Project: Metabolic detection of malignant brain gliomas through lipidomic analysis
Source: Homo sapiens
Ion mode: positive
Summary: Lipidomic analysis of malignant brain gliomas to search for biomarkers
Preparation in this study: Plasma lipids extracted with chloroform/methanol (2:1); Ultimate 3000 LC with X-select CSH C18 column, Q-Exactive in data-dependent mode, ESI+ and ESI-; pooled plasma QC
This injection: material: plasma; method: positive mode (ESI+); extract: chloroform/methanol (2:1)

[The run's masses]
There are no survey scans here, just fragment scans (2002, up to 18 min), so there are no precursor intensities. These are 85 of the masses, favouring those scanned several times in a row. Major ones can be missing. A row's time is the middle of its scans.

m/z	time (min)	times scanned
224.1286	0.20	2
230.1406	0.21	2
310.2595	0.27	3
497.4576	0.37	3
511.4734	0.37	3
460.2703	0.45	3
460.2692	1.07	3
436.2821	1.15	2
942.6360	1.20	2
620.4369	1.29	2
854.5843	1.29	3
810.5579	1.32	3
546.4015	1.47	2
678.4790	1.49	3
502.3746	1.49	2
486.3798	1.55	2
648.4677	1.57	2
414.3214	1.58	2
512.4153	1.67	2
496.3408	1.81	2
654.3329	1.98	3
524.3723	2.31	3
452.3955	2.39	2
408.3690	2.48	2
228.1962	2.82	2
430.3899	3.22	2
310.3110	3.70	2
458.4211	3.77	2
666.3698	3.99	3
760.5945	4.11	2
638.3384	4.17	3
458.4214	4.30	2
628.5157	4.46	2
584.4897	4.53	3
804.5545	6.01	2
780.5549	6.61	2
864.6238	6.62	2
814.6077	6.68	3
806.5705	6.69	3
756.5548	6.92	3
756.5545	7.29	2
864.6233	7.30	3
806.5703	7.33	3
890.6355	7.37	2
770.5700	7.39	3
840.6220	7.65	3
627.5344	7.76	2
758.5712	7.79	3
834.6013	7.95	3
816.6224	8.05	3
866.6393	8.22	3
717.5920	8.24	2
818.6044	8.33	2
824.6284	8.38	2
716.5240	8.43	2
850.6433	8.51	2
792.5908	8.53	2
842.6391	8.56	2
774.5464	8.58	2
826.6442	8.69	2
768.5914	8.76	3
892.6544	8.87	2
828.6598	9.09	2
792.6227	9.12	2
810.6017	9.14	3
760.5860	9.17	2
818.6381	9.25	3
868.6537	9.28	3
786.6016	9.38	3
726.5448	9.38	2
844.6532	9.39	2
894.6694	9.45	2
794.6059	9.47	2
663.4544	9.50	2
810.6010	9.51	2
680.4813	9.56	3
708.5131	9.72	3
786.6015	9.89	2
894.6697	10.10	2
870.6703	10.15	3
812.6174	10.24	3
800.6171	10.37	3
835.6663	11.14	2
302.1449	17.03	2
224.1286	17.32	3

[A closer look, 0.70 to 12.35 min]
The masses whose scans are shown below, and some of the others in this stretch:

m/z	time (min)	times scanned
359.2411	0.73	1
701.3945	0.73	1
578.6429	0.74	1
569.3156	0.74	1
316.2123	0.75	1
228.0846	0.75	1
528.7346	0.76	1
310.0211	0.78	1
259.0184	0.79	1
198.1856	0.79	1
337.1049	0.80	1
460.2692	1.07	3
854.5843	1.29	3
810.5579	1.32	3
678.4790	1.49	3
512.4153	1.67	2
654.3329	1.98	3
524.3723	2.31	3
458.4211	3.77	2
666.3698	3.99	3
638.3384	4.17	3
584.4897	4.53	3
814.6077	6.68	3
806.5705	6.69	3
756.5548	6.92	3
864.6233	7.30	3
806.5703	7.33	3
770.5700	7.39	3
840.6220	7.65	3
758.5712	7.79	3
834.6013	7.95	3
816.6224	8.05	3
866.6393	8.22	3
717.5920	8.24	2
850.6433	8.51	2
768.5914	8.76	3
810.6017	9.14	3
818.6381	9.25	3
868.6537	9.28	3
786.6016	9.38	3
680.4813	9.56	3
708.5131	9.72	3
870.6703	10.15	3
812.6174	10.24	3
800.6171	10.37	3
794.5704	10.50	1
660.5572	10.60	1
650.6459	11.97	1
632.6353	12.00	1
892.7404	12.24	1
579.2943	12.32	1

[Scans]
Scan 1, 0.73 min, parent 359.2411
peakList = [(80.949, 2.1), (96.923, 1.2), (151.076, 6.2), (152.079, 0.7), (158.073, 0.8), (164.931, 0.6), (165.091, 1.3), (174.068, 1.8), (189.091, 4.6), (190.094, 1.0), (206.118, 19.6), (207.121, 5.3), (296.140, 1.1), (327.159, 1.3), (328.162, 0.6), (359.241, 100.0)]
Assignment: Composition C17H36NaO6+; not identified further. This ion alone may not settle the call.

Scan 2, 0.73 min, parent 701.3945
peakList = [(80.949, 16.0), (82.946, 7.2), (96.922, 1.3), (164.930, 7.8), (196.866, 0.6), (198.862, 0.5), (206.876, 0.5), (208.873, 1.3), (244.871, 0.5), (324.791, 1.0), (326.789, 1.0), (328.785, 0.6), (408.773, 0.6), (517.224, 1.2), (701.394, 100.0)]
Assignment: Tentative composition C30H62NaO16+. This ion alone may not settle the call.

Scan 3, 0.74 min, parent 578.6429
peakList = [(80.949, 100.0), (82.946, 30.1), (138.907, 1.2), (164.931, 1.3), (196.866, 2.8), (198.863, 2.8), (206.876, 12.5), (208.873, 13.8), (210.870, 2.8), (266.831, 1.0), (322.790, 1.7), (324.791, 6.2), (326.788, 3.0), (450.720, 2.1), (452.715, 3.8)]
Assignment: Reads as inorganic or metal-containing ion.

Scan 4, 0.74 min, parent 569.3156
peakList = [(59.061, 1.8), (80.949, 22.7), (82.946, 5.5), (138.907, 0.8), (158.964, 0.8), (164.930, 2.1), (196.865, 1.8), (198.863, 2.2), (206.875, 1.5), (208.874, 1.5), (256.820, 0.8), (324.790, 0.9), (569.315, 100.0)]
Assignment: Tentative composition C24H50NaO13+. This ion alone may not settle the call.

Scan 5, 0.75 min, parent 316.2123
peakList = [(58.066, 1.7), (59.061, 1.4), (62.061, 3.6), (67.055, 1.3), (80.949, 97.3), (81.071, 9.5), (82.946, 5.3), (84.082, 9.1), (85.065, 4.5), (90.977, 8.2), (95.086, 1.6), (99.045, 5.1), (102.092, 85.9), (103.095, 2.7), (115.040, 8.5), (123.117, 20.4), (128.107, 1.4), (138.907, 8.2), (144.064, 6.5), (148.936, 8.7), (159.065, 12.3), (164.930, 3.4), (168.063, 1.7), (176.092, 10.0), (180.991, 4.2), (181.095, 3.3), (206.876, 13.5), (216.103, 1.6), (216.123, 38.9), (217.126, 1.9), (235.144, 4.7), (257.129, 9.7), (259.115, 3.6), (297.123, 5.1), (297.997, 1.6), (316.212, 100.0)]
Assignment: Tentative composition C16H30NO5+.
Candidates for C16H29NO5 [M+H]+, with the chance of each: COC(=O)CCC(=O)OCCN1C(C)(C)CC(O)CC1(C)C, p=14%; C=C(CC(=O)OC)OOCCN1C(C)(C)CC(O)CC1(C)C, p=10%; CC1(C)CC(O)CC(C)(C)N1CCOC(=O)CCCC(=O)O (in silico), p=5%; something else, p=71%
Fragment ions: m/z 81.071 C6H9+; m/z 84.082 C5H10N+; m/z 85.065 C5H9O+; m/z 99.045 C5H7O2+; m/z 102.092 C5H12NO+; m/z 115.040 C5H7O3+; m/z 123.117 C9H15+; m/z 159.065 C7H11O4+; m/z 176.092 C7H14NO4+; m/z 216.123 C10H18NO4+; m/z 316.212 C16H30NO5+ (precursor)

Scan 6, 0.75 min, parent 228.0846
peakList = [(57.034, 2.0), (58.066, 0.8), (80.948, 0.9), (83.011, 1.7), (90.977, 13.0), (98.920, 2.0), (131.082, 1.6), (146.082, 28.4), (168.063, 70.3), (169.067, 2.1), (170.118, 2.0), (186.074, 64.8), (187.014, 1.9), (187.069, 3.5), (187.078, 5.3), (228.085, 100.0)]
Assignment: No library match. No confident formula. Mass differences fit C2H2O to 186.074, C2H4O2 to 168.063. By mass alone: 146.082 C6H12NO3+.

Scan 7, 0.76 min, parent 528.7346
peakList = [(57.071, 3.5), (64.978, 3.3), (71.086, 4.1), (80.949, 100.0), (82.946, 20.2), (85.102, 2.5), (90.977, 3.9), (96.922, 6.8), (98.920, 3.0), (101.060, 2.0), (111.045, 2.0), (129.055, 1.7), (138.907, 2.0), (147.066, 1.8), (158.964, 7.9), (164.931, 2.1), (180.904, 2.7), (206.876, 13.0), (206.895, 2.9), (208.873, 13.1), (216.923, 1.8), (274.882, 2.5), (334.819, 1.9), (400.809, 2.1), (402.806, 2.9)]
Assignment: Reads as inorganic or metal-containing ion.

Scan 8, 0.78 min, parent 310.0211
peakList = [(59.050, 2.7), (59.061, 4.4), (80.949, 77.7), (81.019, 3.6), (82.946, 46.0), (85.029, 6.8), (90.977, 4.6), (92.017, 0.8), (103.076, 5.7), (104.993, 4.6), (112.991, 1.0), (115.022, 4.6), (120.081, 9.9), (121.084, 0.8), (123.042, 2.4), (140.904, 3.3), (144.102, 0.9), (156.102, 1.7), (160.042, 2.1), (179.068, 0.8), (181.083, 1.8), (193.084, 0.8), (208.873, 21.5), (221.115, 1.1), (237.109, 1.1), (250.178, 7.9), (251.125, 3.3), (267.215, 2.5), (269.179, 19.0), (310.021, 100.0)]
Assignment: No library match. No confident formula. By mass alone: 103.076 C5H11O2+, 85.029 C4H5O2+, 59.061 C2H7N2+.

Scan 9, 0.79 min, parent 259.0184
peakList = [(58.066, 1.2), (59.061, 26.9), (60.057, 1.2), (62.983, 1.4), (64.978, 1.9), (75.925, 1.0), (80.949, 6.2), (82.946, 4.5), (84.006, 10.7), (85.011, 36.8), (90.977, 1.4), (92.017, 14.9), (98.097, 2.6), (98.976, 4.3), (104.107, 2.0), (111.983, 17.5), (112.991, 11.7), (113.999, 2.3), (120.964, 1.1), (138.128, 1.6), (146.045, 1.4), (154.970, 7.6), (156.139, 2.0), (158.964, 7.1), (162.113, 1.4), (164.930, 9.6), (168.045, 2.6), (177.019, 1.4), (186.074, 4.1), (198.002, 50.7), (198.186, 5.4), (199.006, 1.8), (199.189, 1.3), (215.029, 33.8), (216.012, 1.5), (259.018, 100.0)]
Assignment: Likely formula C7H12N2O3S2 ([M+Na]+, ion C7H12N2NaO3S2+).
Candidates for C7H12N2O3S2 [M+Na]+, with the chance of each: NC(=O)CSSCC=CCOC(N)=O (in silico), p=12%; something else, p=88%
Fragment ions: m/z 59.061 C2H7N2+; m/z 84.006 CH3NNaO2+; m/z 85.011 C4H5S+; m/z 92.017 C2H6NOS+; m/z 98.097 C6H12N+; m/z 111.983 C2H3NNaOS+; m/z 113.999 C2H5NNaOS+; m/z 168.045 C6H11NNaOS+ (CHNO2S lost); m/z 198.002 C6H9NNaOS2+ (CH3NO2 lost); m/z 215.029 C6H12N2NaOS2+ (CO2 lost); m/z 259.018 C7H12N2NaO3S2+ (precursor)

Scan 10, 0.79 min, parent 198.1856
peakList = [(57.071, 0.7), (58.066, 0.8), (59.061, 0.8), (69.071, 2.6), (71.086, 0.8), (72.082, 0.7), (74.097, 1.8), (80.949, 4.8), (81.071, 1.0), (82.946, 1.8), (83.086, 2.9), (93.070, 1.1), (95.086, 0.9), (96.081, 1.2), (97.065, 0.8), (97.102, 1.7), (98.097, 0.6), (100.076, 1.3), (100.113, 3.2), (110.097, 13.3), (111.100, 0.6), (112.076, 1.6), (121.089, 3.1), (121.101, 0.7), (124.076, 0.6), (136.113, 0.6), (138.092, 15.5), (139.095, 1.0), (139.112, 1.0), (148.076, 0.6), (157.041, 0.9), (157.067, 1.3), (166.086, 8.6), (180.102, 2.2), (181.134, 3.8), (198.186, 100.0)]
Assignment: Tentative composition C12H24NO+.

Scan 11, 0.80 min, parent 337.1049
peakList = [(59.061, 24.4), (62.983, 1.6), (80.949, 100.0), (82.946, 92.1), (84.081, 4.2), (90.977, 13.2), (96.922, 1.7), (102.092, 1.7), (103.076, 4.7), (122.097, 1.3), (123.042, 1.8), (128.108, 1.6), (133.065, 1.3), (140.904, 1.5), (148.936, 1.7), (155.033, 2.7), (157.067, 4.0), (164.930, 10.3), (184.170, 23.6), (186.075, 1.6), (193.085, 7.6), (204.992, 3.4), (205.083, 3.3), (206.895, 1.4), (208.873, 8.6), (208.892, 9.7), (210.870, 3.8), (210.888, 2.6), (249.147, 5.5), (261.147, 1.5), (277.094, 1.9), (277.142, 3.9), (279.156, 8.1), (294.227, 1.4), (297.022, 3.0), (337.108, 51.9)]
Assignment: Tentative composition C18H18NaO5+. The call may need more than this one scan.

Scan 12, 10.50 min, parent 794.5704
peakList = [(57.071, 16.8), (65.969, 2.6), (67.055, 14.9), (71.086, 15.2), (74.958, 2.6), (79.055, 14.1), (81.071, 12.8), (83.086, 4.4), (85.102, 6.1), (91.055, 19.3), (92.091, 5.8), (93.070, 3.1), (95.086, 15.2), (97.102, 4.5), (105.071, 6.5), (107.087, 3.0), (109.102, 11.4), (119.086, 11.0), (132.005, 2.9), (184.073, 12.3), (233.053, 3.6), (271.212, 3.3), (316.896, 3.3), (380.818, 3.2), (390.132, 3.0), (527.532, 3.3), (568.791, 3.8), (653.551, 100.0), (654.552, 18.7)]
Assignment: Composition C45H81NO8P+; not identified further. Class: Glycerophospholipids.
Fragment ions: m/z 57.071 C4H9+; m/z 67.055 C5H7+; m/z 71.086 C5H11+; m/z 79.055 C6H7+; m/z 81.071 C6H9+; m/z 83.086 C6H11+; m/z 85.102 C6H13+; m/z 91.055 C7H7+; m/z 95.086 C7H11+; m/z 97.102 C7H13+; m/z 105.071 C8H9+; m/z 109.102 C8H13+; m/z 119.086 C9H11+; m/z 184.073 C5H15NO4P+

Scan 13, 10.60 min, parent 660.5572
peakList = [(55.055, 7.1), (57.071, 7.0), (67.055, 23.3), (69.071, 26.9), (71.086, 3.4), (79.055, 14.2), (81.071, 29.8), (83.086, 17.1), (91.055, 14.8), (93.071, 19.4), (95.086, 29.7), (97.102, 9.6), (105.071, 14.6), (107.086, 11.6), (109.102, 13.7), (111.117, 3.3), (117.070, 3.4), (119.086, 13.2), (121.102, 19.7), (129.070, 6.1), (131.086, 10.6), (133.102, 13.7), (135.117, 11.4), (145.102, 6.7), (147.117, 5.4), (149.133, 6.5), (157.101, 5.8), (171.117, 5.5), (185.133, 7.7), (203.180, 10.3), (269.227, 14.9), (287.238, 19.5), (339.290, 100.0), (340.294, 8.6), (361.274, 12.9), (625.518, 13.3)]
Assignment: Composition C41H74NO5+; not identified further. Class: Glycerolipids.
Fragment ions: m/z 55.055 C4H7+; m/z 57.071 C4H9+; m/z 67.055 C5H7+; m/z 69.071 C5H9+; m/z 79.055 C6H7+; m/z 81.071 C6H9+; m/z 83.086 C6H11+; m/z 91.055 C7H7+; m/z 93.071 C7H9+; m/z 95.086 C7H11+; m/z 97.102 C7H13+; m/z 105.071 C8H9+; m/z 107.086 C8H11+; m/z 109.102 C8H13+; m/z 119.086 C9H11+; m/z 121.102 C9H13+; m/z 129.070 C10H9+; m/z 131.086 C10H11+; m/z 133.102 C10H13+; m/z 135.117 C10H15+; m/z 145.102 C11H13+; m/z 147.117 C11H15+; m/z 149.133 C11H17+; m/z 157.101 C12H13+; m/z 171.117 C13H15+; m/z 185.133 C14H17+; m/z 203.180 C15H23+; m/z 269.227 C20H29+; m/z 287.238 C20H31O+; m/z 361.274 C23H37O3+

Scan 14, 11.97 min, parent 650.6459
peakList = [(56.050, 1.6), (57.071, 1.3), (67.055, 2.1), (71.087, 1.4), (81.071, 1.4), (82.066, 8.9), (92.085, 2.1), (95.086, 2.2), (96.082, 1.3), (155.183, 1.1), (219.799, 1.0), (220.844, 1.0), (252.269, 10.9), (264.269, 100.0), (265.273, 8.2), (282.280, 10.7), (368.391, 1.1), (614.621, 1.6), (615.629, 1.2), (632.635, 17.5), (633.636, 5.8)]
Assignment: Cer 18:1;O2/24:0, C42H83NO3, [M+H]+; ceramide by its class-specific fragments. Double-bond positions are not determined.
Fragment ions: m/z 82.066 C5H8N+; m/z 264.269 C18H34N+; m/z 282.280 C18H36NO+

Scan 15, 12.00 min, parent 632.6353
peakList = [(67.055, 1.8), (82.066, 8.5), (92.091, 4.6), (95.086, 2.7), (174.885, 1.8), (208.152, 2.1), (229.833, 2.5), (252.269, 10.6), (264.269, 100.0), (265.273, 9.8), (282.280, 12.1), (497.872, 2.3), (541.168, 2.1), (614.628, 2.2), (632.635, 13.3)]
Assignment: Comes out with scan 14, and together they fit one molecule, C42H83NO3, as [M+H]+ there and [M+H-H2O]+ here. The ion is then C42H82NO2+.

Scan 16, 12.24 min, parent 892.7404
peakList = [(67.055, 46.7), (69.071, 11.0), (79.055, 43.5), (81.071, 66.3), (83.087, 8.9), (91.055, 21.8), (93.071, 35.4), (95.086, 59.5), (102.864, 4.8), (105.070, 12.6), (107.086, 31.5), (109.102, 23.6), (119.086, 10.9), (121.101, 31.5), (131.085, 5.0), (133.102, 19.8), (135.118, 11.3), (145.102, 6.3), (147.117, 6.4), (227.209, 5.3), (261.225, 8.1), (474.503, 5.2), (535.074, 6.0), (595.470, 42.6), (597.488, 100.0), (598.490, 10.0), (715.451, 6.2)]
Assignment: Composition C57H98NO6+; not identified further. Class: Glycerolipids. This scan alone may not settle the call.
Fragment ions: m/z 67.055 C5H7+; m/z 69.071 C5H9+; m/z 79.055 C6H7+; m/z 81.071 C6H9+; m/z 83.087 C6H11+; m/z 91.055 C7H7+; m/z 93.071 C7H9+; m/z 95.086 C7H11+; m/z 105.070 C8H9+; m/z 107.086 C8H11+; m/z 109.102 C8H13+; m/z 119.086 C9H11+; m/z 121.101 C9H13+; m/z 133.102 C10H13+; m/z 135.118 C10H15+; m/z 145.102 C11H13+; m/z 147.117 C11H15+

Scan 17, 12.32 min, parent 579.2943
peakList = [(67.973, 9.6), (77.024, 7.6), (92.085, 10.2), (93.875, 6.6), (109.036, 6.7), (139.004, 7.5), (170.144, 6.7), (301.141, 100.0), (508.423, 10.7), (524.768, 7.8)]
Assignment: Tentative composition C32H44NaO8+.

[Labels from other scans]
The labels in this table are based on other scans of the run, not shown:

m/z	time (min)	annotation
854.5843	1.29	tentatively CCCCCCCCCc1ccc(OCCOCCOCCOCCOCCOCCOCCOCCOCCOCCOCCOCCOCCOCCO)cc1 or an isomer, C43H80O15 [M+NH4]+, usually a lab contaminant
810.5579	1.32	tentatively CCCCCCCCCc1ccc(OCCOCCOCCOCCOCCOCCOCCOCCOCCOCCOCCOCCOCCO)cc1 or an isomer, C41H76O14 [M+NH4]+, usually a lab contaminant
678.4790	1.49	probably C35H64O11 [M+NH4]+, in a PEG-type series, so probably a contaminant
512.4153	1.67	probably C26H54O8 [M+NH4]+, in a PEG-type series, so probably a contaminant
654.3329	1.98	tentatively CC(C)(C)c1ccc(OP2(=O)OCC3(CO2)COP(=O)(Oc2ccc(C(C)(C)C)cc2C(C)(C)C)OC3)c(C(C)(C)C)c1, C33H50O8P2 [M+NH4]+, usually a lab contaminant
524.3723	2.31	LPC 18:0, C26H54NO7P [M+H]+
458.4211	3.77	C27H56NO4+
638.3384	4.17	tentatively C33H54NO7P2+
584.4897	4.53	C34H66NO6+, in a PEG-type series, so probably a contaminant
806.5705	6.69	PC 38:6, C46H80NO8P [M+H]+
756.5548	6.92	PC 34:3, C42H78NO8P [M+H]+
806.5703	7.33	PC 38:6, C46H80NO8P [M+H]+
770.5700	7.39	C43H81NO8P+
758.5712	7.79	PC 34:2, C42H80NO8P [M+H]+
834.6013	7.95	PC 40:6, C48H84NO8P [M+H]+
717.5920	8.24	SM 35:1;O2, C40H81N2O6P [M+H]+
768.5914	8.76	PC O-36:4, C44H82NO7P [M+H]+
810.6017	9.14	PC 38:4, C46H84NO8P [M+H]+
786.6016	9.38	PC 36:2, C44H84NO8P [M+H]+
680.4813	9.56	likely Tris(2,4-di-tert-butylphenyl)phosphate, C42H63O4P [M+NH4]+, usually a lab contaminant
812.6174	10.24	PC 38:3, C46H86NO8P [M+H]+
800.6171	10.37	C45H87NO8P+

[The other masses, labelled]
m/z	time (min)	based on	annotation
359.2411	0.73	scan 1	probably C17H36NaO6+
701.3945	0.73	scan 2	tentatively C30H62NaO16+
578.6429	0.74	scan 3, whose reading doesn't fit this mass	unlabelled
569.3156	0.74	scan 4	tentatively C24H50NaO13+
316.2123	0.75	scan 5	tentatively C16H30NO5+
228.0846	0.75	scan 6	unlabelled
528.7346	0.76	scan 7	probably an inorganic or metal-containing ion
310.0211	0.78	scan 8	unlabelled
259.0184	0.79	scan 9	probably C7H12N2O3S2 [M+Na]+
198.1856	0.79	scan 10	tentatively C12H24NO+
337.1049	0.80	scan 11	tentatively C18H18NaO5+
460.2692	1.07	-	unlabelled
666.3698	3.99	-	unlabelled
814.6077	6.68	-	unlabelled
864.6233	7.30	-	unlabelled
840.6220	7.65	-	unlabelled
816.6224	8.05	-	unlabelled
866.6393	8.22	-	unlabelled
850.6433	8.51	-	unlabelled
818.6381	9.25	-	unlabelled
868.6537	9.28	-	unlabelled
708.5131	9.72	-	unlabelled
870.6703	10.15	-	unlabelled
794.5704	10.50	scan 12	C45H81NO8P+
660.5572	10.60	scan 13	C41H74NO5+
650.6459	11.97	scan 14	Cer 18:1;O2/24:0, C42H83NO3 [M+H]+
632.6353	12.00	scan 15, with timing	probably [M+H-H2O]+ of the molecule that gives 650.6459 (Cer 18:1;O2/24:0)
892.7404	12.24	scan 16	probably C57H98NO6+
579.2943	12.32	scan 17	tentatively C32H44NaO8+

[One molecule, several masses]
- At 11.97 min, 2 masses probably come from one molecule, Cer 18:1;O2/24:0 (C42H83NO3): 650.6459 [M+H]+ and 632.6353 [M+H-H2O]+.